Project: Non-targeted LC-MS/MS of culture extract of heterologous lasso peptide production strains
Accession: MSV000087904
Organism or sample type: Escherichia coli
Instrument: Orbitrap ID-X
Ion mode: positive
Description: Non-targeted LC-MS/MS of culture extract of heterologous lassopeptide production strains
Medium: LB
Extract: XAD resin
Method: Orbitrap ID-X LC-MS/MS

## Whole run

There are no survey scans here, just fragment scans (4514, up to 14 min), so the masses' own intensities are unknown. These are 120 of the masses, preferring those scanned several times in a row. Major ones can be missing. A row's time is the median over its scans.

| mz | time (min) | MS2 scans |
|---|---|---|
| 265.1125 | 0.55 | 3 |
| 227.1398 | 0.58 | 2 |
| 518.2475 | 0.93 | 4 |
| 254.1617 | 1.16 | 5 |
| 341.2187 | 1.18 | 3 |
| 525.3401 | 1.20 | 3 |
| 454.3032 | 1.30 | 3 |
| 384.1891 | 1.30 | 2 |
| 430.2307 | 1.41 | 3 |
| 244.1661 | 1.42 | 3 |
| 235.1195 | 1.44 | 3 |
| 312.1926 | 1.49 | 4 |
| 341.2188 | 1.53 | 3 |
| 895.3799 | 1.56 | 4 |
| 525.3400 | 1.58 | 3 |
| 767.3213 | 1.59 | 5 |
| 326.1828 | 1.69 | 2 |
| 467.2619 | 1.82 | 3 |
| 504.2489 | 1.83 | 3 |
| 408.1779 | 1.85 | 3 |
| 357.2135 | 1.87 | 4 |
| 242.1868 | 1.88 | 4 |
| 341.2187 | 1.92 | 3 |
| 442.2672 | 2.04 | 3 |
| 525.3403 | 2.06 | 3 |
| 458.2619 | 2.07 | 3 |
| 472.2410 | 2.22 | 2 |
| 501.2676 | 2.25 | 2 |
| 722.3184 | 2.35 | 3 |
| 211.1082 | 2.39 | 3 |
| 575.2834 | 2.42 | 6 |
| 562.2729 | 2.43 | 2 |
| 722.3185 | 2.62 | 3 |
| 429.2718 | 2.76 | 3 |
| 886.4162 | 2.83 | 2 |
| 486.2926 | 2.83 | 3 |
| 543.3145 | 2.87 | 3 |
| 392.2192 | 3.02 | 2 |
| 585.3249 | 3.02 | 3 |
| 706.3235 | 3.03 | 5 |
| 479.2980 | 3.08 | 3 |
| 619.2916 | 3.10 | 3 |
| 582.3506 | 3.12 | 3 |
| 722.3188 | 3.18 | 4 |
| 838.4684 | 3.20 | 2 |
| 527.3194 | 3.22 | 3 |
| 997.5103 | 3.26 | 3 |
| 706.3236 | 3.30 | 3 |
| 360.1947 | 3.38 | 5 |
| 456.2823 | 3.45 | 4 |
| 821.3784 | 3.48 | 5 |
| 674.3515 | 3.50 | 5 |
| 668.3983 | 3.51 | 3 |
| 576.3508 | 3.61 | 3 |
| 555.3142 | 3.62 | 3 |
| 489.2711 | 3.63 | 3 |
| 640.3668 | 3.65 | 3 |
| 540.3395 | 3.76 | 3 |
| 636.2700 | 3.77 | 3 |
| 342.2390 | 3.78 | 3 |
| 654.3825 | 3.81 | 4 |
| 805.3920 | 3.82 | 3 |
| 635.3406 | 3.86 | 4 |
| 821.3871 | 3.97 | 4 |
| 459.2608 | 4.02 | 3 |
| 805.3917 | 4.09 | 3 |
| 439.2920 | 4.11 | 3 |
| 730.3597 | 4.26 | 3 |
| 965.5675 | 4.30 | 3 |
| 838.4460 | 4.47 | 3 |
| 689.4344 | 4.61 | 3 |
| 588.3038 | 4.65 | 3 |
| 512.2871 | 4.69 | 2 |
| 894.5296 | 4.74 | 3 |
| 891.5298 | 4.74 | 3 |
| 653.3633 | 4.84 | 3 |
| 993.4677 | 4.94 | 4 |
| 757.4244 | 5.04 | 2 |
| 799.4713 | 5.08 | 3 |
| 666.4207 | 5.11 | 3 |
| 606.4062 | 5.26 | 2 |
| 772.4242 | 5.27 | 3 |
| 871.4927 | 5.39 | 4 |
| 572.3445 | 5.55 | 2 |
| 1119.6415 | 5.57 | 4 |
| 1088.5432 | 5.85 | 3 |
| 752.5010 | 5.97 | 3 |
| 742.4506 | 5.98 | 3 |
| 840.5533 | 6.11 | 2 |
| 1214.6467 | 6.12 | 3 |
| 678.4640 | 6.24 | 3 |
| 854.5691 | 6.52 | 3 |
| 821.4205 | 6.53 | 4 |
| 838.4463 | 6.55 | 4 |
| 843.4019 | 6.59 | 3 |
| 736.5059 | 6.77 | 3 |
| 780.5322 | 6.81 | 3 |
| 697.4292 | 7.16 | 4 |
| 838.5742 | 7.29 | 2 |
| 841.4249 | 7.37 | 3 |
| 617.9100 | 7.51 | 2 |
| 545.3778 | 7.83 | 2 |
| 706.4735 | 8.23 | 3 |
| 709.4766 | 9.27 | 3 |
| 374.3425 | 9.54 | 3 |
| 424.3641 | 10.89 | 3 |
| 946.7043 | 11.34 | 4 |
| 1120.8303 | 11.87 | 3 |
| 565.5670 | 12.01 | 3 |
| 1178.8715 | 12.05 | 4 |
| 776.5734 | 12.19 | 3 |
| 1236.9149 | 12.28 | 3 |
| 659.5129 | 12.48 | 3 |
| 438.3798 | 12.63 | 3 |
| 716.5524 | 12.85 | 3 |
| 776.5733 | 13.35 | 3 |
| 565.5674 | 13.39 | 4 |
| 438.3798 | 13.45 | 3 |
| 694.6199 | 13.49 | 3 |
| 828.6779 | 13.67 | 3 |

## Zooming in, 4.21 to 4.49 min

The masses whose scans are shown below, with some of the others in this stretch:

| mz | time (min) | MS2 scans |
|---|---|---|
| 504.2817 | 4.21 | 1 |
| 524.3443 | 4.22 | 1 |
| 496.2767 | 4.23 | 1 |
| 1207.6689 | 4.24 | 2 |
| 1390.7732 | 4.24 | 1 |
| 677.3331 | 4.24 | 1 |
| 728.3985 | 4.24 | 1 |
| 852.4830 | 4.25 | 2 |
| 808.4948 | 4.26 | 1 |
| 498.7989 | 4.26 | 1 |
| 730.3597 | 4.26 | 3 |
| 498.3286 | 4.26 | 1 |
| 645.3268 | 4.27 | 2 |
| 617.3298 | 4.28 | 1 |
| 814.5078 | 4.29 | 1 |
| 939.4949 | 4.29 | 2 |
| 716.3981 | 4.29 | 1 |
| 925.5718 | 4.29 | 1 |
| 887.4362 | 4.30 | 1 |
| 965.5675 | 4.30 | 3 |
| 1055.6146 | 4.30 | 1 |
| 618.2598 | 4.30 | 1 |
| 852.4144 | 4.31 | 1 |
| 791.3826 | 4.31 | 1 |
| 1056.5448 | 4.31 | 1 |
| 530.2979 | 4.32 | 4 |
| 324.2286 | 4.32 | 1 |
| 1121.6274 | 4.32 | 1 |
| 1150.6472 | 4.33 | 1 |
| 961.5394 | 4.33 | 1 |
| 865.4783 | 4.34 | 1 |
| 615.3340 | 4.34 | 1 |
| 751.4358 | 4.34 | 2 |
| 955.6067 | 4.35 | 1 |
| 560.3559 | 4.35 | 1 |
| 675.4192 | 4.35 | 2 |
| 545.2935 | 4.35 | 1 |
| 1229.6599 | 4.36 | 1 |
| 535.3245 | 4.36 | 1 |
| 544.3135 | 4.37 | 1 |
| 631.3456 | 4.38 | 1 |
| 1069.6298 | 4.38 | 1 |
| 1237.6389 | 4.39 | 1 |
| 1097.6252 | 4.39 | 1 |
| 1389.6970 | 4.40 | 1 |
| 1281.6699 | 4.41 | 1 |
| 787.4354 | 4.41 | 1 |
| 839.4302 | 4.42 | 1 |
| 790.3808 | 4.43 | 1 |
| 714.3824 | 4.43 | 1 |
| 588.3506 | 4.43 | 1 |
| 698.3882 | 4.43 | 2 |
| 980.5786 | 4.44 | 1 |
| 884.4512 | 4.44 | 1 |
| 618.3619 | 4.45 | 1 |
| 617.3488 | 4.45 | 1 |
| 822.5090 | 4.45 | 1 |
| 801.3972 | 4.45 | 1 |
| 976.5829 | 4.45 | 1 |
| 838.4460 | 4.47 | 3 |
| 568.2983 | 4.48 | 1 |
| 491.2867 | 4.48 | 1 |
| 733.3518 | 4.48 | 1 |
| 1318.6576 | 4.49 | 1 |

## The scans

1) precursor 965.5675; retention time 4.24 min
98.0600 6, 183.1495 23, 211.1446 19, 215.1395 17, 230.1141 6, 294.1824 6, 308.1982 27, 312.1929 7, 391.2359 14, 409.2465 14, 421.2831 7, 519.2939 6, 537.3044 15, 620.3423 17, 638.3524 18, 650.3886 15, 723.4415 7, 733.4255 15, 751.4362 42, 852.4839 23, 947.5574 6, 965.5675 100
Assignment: [M+H]+ of C45H76N10O13; a weak lead is CCC(C)C(N)C(=O)N1CCCC1C(=O)N1CCCC1C(=O)NC(CC(C)C)C(=O)NC(C(=O)NC(CCC(N)=O)C(=O)NC(C(=O)N1CCCC1C(=O)NC(C(=O)O)C(C)C)C(C)O)C(C)O or something close to it. Estimated probability 0.52. Class: Polypeptides.
Peaks: 965.5675 C45H77N10O13+ (precursor); 947.5574 C45H75N10O12+; 294.1824 C15H24N3O3+; 215.1395 C10H19N2O3+; 211.1446 C11H19N2O2+; 183.1495 C10H19N2O+; 98.0600 C5H8NO+
Ranked candidates for C45H76N10O13 [M+H]+: CCC(C)C(N)C(=O)N1CCCC1C(=O)N1CCCC1C(=O)NC(CC(C)C)C(=O)NC(C(=O)NC(CCC(N)=O)C(=O)NC(C(=O)N1CCCC1C(=O)NC(C(=O)O)C(C)C)C(C)O)C(C)O: 0.10; none of these: 0.90

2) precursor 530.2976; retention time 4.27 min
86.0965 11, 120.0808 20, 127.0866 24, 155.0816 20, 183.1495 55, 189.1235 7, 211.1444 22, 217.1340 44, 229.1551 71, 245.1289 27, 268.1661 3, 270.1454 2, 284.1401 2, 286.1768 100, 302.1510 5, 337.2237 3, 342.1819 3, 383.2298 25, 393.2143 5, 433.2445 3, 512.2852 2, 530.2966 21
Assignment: Ion C27H40N5O6+, likely [M+H]+ of C27H39N5O6; structure open. Estimated probability 0.96. Class: Polypeptides.
Peaks: 530.2966 C27H40N5O6+ (precursor); 393.2143 C19H29N4O5+; 383.2298 C18H31N4O5+; 302.1510 C16H20N3O3+; 286.1768 C13H24N3O4+; 245.1289 C14H17N2O2+; 229.1551 C11H21N2O3+; 217.1340 C13H17N2O+; 211.1444 C11H19N2O2+; 189.1235 C8H17N2O3+; 183.1495 C10H19N2O+; 155.0816 C7H11N2O2+; 127.0866 C6H11N2O+; 120.0808 C8H10N+; 86.0965 C5H12N+

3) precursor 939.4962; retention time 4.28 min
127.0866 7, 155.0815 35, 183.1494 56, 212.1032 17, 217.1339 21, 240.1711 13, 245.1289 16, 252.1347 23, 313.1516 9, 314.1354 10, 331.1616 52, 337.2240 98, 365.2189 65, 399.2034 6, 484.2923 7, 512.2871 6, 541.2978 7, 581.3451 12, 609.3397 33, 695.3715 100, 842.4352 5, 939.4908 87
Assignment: Ion C45H67N10O12+, likely [M+H]+ of C45H66N10O12; structure open. Estimated probability 0.90.
Peaks: 939.4908 C45H67N10O12+ (precursor); 337.2240 C17H29N4O3+; 252.1347 C12H18N3O3+; 245.1289 C14H17N2O2+; 240.1711 C12H22N3O2+; 217.1339 C13H17N2O+; 212.1032 C9H14N3O3+; 183.1494 C10H19N2O+; 155.0815 C7H11N2O2+; 127.0866 C6H11N2O+

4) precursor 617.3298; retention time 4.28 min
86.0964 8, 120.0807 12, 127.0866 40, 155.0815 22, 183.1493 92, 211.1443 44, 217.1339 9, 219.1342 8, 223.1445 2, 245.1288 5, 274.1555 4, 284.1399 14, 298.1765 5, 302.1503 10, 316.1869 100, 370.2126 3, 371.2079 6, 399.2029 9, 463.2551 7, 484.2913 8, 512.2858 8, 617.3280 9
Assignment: Ion C30H45N6O8+, likely [M+H]+ of C30H44N6O8; structure open. Estimated probability 0.97. Class: Polypeptides.
Peaks: 617.3280 C30H45N6O8+ (precursor); 512.2858 C27H38N5O5+; 463.2551 C23H35N4O6+; 316.1869 C14H26N3O5+; 302.1503 C16H20N3O3+; 298.1765 C14H24N3O4+; 284.1399 C16H18N3O2+; 245.1288 C14H17N2O2+; 219.1342 C9H19N2O4+; 217.1339 C13H17N2O+; 211.1443 C11H19N2O2+; 183.1493 C10H19N2O+; 155.0815 C7H11N2O2+; 127.0866 C6H11N2O+; 120.0807 C8H10N+; 86.0964 C5H12N+
Ranked candidates for C30H44N6O8 [M+H]+: CC(C)CC(NC(=O)C1CCCN1C(=O)C(Cc1ccccc1)NC(=O)C1CCCN1C(=O)CN)C(=O)NC(CO)C(=O)O (in silico): 0.08; CCC(C)C(NC(=O)C1CCCN1C(=O)C(Cc1ccccc1)NC(=O)C1CCCN1C(=O)CN)C(=O)NC(CO)C(=O)O (in silico): 0.08; none of these: 0.84

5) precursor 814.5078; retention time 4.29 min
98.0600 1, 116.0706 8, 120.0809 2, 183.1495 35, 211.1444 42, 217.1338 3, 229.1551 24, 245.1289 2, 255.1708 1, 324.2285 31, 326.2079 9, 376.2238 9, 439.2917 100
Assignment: Ion formula probably C42H68N7O9+. Estimated probability 0.60.
Peaks: 324.2285 C17H30N3O3+; 229.1551 C11H21N2O3+; 211.1444 C11H19N2O2+; 183.1495 C10H19N2O+; 116.0706 C5H10NO2+

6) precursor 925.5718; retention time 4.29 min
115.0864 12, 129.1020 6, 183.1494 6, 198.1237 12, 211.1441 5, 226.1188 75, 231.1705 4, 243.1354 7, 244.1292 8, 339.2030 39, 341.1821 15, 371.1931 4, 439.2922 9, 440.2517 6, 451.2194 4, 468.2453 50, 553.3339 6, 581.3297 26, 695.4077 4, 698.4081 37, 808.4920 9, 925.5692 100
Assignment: Ion C43H77N10O12+, likely [M+H]+ of C43H76N10O12; structure open. Estimated probability 0.82.
Peaks: 925.5692 C43H77N10O12+ (precursor); 808.4920 C38H66N9O10+; 698.4081 C32H56N7O10+; 244.1292 C10H18N3O4+; 243.1354 C12H15N6+; 231.1705 C11H23N2O3+; 226.1188 C10H16N3O3+; 211.1441 C11H19N2O2+; 198.1237 C9H16N3O2+; 183.1494 C10H19N2O+; 129.1020 C6H13N2O+; 115.0864 C5H11N2O+

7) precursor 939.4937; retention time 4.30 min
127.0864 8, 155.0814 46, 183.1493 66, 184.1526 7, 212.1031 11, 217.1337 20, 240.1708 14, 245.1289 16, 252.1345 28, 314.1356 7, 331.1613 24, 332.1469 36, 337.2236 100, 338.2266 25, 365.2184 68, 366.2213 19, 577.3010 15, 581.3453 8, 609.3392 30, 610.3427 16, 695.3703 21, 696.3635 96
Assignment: Ion C45H67N10O12+, likely [M+H]+ of C45H66N10O12; structure open. Estimated probability 0.85.
Peaks: 252.1345 C12H18N3O3+; 245.1289 C14H17N2O2+; 240.1708 C12H22N3O2+; 217.1337 C13H17N2O+; 212.1031 C9H14N3O3+; 183.1493 C10H19N2O+; 155.0814 C7H11N2O2+; 127.0864 C6H11N2O+

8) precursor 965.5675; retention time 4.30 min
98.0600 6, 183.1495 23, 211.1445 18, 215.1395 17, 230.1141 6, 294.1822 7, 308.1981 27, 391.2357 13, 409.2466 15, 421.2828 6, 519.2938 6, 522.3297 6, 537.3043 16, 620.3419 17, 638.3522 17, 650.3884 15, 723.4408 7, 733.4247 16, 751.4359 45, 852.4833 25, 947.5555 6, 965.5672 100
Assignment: [M+H]+ of C45H76N10O13; a weak lead is CCC(C)C(N)C(=O)N1CCCC1C(=O)N1CCCC1C(=O)NC(CC(C)C)C(=O)NC(C(=O)NC(CCC(N)=O)C(=O)NC(C(=O)N1CCCC1C(=O)NC(C(=O)O)C(C)C)C(C)O)C(C)O or something close to it. Estimated probability 0.52. Class: Polypeptides.
Peaks: 965.5672 C45H77N10O13+ (precursor); 947.5555 C45H75N10O12+; 308.1981 C16H26N3O3+; 294.1822 C15H24N3O3+; 215.1395 C10H19N2O3+; 211.1445 C11H19N2O2+; 183.1495 C10H19N2O+; 98.0600 C5H8NO+
Ranked candidates for C45H76N10O13 [M+H]+: CCC(C)C(N)C(=O)N1CCCC1C(=O)N1CCCC1C(=O)NC(CC(C)C)C(=O)NC(C(=O)NC(CCC(N)=O)C(=O)NC(C(=O)N1CCCC1C(=O)NC(C(=O)O)C(C)C)C(C)O)C(C)O: 0.10; none of these: 0.90

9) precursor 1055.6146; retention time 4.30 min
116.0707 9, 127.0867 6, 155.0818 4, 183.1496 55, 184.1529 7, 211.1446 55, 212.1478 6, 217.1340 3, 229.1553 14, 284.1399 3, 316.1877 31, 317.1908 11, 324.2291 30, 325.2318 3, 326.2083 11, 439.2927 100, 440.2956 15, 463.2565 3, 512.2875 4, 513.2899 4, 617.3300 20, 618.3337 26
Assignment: Ion formula probably C46H96NaO24+. Another ion of the same compound would help confirm this.

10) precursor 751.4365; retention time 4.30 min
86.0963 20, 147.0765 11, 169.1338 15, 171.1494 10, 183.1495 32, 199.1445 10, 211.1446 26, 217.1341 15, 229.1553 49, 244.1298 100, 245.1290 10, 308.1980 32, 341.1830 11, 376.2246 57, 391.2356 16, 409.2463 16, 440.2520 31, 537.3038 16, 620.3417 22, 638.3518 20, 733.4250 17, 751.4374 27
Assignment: Ion formula probably C35H59N8O10+. Estimated probability 0.72.
Peaks: 751.4374 C35H59N8O10+ (precursor); 733.4250 C35H57N8O9+; 638.3518 C29H48N7O9+; 308.1980 C16H26N3O3+; 245.1290 C14H17N2O2+; 229.1553 C11H21N2O3+; 217.1341 C13H17N2O+; 211.1446 C11H19N2O2+; 199.1445 C10H19N2O2+; 183.1495 C10H19N2O+; 171.1494 C9H19N2O+; 169.1338 C9H17N2O+; 147.0765 C5H11N2O3+; 86.0963 C5H12N+

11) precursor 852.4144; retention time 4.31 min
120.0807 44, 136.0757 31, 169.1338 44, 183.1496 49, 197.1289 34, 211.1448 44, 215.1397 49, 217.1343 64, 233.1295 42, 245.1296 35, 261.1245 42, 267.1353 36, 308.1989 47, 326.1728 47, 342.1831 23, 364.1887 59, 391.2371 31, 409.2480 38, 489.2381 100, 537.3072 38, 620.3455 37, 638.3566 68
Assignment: Fragments with one fitting formula: 169.1338 C9H17N2O+, 136.0757 C8H10NO+, 120.0807 C8H10N+. No formula scored well. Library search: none.

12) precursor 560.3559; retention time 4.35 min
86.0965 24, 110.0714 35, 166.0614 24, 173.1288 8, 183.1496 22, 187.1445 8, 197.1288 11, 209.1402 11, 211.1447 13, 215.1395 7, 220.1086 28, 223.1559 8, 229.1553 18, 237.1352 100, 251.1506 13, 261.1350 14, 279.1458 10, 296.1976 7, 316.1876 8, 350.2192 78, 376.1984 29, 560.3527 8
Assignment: Ion C28H46N7O5+, likely [M+H]+ of C28H45N7O5; structure open. Estimated probability 0.85.
Peaks: 560.3527 C28H46N7O5+ (precursor); 376.1984 C18H26N5O4+; 350.2192 C17H28N5O3+; 296.1976 C15H26N3O3+; 279.1458 C13H19N4O3+; 261.1350 C13H17N4O2+; 251.1506 C12H19N4O2+; 237.1352 C11H17N4O2+; 229.1553 C11H21N2O3+; 223.1559 C11H19N4O+; 220.1086 C11H14N3O2+; 215.1395 C10H19N2O3+; 211.1447 C11H19N2O2+; 209.1402 C10H17N4O+; 197.1288 C10H17N2O2+; 187.1445 C9H19N2O2+; 183.1496 C10H19N2O+; 173.1288 C8H17N2O2+; 166.0614 C7H8N3O2+; 110.0714 C5H8N3+; 86.0965 C5H12N+

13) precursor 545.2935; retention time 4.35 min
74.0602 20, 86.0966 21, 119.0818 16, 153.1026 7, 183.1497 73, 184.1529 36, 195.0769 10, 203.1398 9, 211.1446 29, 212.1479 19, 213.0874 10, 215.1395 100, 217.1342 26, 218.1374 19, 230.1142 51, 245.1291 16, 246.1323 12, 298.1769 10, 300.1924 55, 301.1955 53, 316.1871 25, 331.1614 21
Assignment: Fragments with one fitting formula: 153.1026 C8H13N2O+, 119.0818 C4H11N2O2+, 86.0966 C5H12N+, 74.0602 C3H8NO+. No formula scored well. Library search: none.

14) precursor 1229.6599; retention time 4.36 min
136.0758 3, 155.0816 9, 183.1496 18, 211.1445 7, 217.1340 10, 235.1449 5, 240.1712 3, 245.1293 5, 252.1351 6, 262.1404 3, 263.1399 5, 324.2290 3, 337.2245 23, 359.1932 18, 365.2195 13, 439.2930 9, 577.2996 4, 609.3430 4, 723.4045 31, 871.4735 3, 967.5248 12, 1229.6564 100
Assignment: Fragments with one fitting formula: 155.0816 C7H11N2O2+, 136.0758 C8H10NO+. No formula scored well. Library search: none.

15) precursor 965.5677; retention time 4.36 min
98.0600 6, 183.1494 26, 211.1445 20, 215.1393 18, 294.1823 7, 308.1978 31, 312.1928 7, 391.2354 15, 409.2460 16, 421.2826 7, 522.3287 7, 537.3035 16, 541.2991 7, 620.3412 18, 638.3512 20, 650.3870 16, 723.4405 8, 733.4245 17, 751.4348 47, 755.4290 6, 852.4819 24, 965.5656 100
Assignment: [M+H]+ of C45H76N10O13; a weak lead is CCC(C)C(N)C(=O)N1CCCC1C(=O)N1CCCC1C(=O)NC(CC(C)C)C(=O)NC(C(=O)NC(CCC(N)=O)C(=O)NC(C(=O)N1CCCC1C(=O)NC(C(=O)O)C(C)C)C(C)O)C(C)O or something close to it. Estimated probability 0.52. Class: Polypeptides.
Peaks: 965.5656 C45H77N10O13+ (precursor); 852.4819 C39H66N9O12+; 308.1978 C16H26N3O3+; 294.1823 C15H24N3O3+; 215.1393 C10H19N2O3+; 211.1445 C11H19N2O2+; 183.1494 C10H19N2O+; 98.0600 C5H8NO+
Ranked candidates for C45H76N10O13 [M+H]+: CCC(C)C(N)C(=O)N1CCCC1C(=O)N1CCCC1C(=O)NC(CC(C)C)C(=O)NC(C(=O)NC(CCC(N)=O)C(=O)NC(C(=O)N1CCCC1C(=O)NC(C(=O)O)C(C)C)C(C)O)C(C)O: 0.10; none of these: 0.90

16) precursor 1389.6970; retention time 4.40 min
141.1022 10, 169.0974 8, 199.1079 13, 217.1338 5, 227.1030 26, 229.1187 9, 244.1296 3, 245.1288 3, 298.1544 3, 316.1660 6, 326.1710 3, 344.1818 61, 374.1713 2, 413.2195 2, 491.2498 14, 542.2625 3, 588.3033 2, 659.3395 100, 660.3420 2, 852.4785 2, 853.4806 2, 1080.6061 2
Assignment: Fragments with one fitting formula: 169.0974 C8H13N2O2+, 141.1022 C7H13N2O+. No formula scored well. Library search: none.

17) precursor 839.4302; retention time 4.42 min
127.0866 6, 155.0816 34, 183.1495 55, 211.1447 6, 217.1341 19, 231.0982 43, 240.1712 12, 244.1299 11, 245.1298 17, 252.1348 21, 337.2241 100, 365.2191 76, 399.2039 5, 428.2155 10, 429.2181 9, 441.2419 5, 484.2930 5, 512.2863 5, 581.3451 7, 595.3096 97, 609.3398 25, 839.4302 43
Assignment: Ion formula probably C41H59N8O11+. Estimated probability 0.61.
Peaks: 839.4302 C41H59N8O11+ (precursor); 428.2155 C18H30N5O7+; 337.2241 C17H29N4O3+; 252.1348 C12H18N3O3+; 240.1712 C12H22N3O2+; 217.1341 C13H17N2O+; 211.1447 C11H19N2O2+; 183.1495 C10H19N2O+; 155.0816 C7H11N2O2+; 127.0866 C6H11N2O+
Ranked candidates for C41H58N8O11 [M+H]+: CCC(C)C(NC(=O)C1CCCN1C(=O)CNC(=O)C1CCCN1C(=O)C(Cc1ccccc1)NC(=O)C1CCCN1)C(=O)N1CCCC1C(=O)NC(CC(=O)O)C(=O)O (in silico): 0.13; none of these: 0.87

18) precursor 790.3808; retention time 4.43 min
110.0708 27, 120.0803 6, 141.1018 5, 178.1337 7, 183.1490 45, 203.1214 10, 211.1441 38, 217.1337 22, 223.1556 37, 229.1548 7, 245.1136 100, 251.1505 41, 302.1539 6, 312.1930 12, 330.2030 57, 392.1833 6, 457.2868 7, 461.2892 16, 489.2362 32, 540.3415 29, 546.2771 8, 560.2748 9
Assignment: Fragments with one fitting formula: 120.0803 C8H10N+, 110.0708 C5H8N3+. No formula scored well. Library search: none.

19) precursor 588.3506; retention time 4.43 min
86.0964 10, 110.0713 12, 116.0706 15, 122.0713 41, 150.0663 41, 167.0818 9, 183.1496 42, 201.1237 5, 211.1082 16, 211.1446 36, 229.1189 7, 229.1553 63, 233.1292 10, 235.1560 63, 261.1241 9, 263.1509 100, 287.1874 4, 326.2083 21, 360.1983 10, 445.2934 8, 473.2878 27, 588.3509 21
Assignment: Ion C29H46N7O6+, likely [M+H]+ of C29H45N7O6; structure open. Estimated probability 0.79.
Peaks: 588.3509 C29H46N7O6+ (precursor); 473.2878 C24H37N6O4+; 360.1983 C13H26N7O5+; 287.1874 C16H23N4O+; 263.1509 C13H19N4O2+; 261.1241 C14H17N2O3+; 235.1560 C12H19N4O+; 233.1292 C13H17N2O2+; 229.1553 C11H21N2O3+; 211.1446 C11H19N2O2+; 211.1082 C10H15N2O3+; 201.1237 C9H17N2O3+; 183.1496 C10H19N2O+; 167.0818 C8H11N2O2+; 150.0663 C7H8N3O+; 122.0713 C6H8N3+; 116.0706 C5H10NO2+; 110.0713 C5H8N3+; 86.0964 C5H12N+

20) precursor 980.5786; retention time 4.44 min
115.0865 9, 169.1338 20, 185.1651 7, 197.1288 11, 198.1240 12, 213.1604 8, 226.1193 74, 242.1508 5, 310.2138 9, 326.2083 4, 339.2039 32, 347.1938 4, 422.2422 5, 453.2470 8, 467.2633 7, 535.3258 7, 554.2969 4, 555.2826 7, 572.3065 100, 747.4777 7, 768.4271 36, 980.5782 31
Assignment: Fragments with one fitting formula: 169.1338 C9H17N2O+, 115.0865 C5H11N2O+. No formula scored well. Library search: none.

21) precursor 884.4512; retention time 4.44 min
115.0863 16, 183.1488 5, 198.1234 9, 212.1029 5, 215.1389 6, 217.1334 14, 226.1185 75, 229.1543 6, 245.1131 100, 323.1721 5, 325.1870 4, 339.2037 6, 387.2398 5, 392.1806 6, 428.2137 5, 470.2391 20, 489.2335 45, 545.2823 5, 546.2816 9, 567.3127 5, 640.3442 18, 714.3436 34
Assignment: Ion formula probably C42H62N9O12+. Another ion of the same compound would help confirm this. Estimated probability 0.59.
Peaks: 245.1131 C10H17N2O5+; 229.1543 C11H21N2O3+; 226.1185 C10H16N3O3+; 217.1334 C13H17N2O+; 215.1389 C10H19N2O3+; 212.1029 C9H14N3O3+; 198.1234 C9H16N3O2+; 183.1488 C10H19N2O+; 115.0863 C5H11N2O+

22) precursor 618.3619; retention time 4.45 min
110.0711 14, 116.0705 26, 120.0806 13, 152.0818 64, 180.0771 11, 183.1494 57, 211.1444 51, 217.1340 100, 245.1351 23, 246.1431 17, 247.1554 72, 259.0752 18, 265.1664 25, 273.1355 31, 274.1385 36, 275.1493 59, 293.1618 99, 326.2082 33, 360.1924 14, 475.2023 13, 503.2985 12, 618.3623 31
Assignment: Ion formula probably C30H48N7O7+. Estimated probability 0.56.
Peaks: 618.3623 C30H48N7O7+ (precursor); 360.1924 C19H26N3O4+; 293.1618 C14H21N4O3+; 274.1385 C9H18N6O4+•; 273.1355 C14H17N4O2+; 265.1664 C13H21N4O2+; 259.0752 C18H11O2+; 247.1554 C13H19N4O+; 245.1351 C8H17N6O3+; 217.1340 C13H17N2O+; 211.1444 C11H19N2O2+; 183.1494 C10H19N2O+; 180.0771 C8H10N3O2+; 152.0818 C7H10N3O+; 120.0806 C8H10N+; 116.0705 C5H10NO2+; 110.0711 C5H8N3+

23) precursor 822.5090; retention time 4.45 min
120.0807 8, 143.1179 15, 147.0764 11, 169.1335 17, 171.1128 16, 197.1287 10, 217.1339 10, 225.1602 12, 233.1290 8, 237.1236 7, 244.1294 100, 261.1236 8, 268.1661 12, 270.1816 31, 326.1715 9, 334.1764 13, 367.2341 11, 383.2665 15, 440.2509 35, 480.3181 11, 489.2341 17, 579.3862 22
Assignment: Fragments with one fitting formula: 171.1128 C8H15N2O2+, 169.1335 C9H17N2O+, 147.0764 C5H11N2O3+, 143.1179 C7H15N2O+, 120.0807 C8H10N+. No formula scored well. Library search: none.

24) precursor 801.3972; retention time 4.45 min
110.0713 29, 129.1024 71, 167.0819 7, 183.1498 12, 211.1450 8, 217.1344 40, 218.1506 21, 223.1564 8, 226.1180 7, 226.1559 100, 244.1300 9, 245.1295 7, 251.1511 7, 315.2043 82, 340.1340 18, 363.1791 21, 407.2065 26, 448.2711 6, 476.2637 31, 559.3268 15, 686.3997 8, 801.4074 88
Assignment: Fragments with one fitting formula: 167.0819 C8H11N2O2+, 129.1024 C6H13N2O+, 110.0713 C5H8N3+. No formula scored well. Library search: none.

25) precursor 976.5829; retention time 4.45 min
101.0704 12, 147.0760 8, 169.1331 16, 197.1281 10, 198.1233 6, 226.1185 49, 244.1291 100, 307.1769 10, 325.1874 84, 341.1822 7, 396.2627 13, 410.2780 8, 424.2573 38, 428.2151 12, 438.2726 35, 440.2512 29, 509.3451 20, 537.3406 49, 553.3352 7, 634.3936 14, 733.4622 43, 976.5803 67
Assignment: Fragments with one fitting formula: 147.0760 C5H11N2O3+, 101.0704 C4H9N2O+. No formula scored well. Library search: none.

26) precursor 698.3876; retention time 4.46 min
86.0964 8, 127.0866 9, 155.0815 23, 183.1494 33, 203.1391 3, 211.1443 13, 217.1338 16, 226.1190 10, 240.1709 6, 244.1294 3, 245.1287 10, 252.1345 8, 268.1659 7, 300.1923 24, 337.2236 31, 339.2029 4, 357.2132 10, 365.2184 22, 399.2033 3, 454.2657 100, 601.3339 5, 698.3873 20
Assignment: Fragments with one fitting formula: 155.0815 C7H11N2O2+, 127.0866 C6H11N2O+, 86.0964 C5H12N+. Tentative formulas, best first: C34H56N3O12+ 0.14. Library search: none.

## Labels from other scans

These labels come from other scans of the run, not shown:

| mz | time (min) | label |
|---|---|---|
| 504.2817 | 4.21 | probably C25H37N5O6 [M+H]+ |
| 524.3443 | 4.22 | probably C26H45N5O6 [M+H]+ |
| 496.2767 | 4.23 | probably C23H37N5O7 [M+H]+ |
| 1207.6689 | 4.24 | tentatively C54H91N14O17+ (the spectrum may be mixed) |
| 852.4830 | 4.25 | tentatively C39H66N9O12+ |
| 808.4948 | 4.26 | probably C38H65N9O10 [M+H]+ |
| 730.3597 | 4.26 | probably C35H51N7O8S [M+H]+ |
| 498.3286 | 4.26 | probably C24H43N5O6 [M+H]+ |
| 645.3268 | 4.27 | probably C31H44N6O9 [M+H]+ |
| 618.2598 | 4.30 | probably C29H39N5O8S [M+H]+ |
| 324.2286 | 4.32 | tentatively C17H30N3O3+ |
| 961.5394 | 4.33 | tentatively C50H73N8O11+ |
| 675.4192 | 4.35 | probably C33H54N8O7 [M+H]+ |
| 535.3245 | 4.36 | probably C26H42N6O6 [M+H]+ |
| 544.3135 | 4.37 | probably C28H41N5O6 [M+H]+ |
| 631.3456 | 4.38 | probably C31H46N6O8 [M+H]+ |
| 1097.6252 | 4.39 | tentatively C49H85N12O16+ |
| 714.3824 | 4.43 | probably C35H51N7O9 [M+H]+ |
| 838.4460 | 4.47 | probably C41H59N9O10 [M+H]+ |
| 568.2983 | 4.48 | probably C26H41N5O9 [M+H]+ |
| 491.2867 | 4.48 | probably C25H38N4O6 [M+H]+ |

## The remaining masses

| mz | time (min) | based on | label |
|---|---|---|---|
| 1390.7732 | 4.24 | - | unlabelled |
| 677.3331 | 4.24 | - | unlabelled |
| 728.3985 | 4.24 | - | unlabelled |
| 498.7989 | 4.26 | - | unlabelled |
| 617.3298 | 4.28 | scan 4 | probably C30H44N6O8 [M+H]+ |
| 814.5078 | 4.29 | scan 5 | tentatively C42H68N7O9+ |
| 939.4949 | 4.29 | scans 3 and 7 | probably C45H66N10O12 [M+H]+ |
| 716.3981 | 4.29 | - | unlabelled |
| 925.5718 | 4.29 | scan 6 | probably C43H76N10O12 [M+H]+ |
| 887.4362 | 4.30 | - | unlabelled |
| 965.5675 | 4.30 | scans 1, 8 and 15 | tentatively CCC(C)C(N)C(=O)N1CCCC1C(=O)N1CCCC1C(=O)NC(CC(C)C)C(=O)NC(C(=O)NC(CCC(N)=O)C(=O)NC(C(=O)N1CCCC1C(=O)NC(C(=O)O)C(C)C)C(C)O)C(C)O or an isomer, C45H76N10O13 [M+H]+ |
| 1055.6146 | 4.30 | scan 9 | tentatively C46H96NaO24+ |
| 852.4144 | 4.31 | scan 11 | unlabelled |
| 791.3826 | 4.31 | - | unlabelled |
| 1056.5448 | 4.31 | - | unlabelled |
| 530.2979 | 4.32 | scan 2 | probably C27H39N5O6 [M+H]+ |
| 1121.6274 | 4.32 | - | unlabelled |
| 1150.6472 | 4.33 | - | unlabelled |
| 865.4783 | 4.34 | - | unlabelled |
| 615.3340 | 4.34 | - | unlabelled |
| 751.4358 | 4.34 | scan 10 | tentatively C35H59N8O10+ |
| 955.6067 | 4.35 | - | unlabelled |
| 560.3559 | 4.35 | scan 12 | probably C28H45N7O5 [M+H]+ |
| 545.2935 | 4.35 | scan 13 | unlabelled |
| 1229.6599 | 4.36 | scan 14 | unlabelled |
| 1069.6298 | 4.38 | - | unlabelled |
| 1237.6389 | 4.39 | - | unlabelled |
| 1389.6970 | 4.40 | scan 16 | unlabelled |
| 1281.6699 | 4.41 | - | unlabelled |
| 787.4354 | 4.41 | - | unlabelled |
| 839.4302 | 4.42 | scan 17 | tentatively C41H59N8O11+ |
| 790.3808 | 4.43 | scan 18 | unlabelled |
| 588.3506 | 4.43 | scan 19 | probably C29H45N7O6 [M+H]+ |
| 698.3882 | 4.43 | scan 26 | unlabelled |
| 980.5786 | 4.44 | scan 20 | unlabelled |
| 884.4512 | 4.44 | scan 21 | tentatively C42H62N9O12+ |
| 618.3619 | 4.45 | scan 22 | tentatively C30H48N7O7+ |
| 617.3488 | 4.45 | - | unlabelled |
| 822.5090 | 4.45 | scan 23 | unlabelled |
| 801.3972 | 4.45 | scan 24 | unlabelled |
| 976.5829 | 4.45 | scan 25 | unlabelled |
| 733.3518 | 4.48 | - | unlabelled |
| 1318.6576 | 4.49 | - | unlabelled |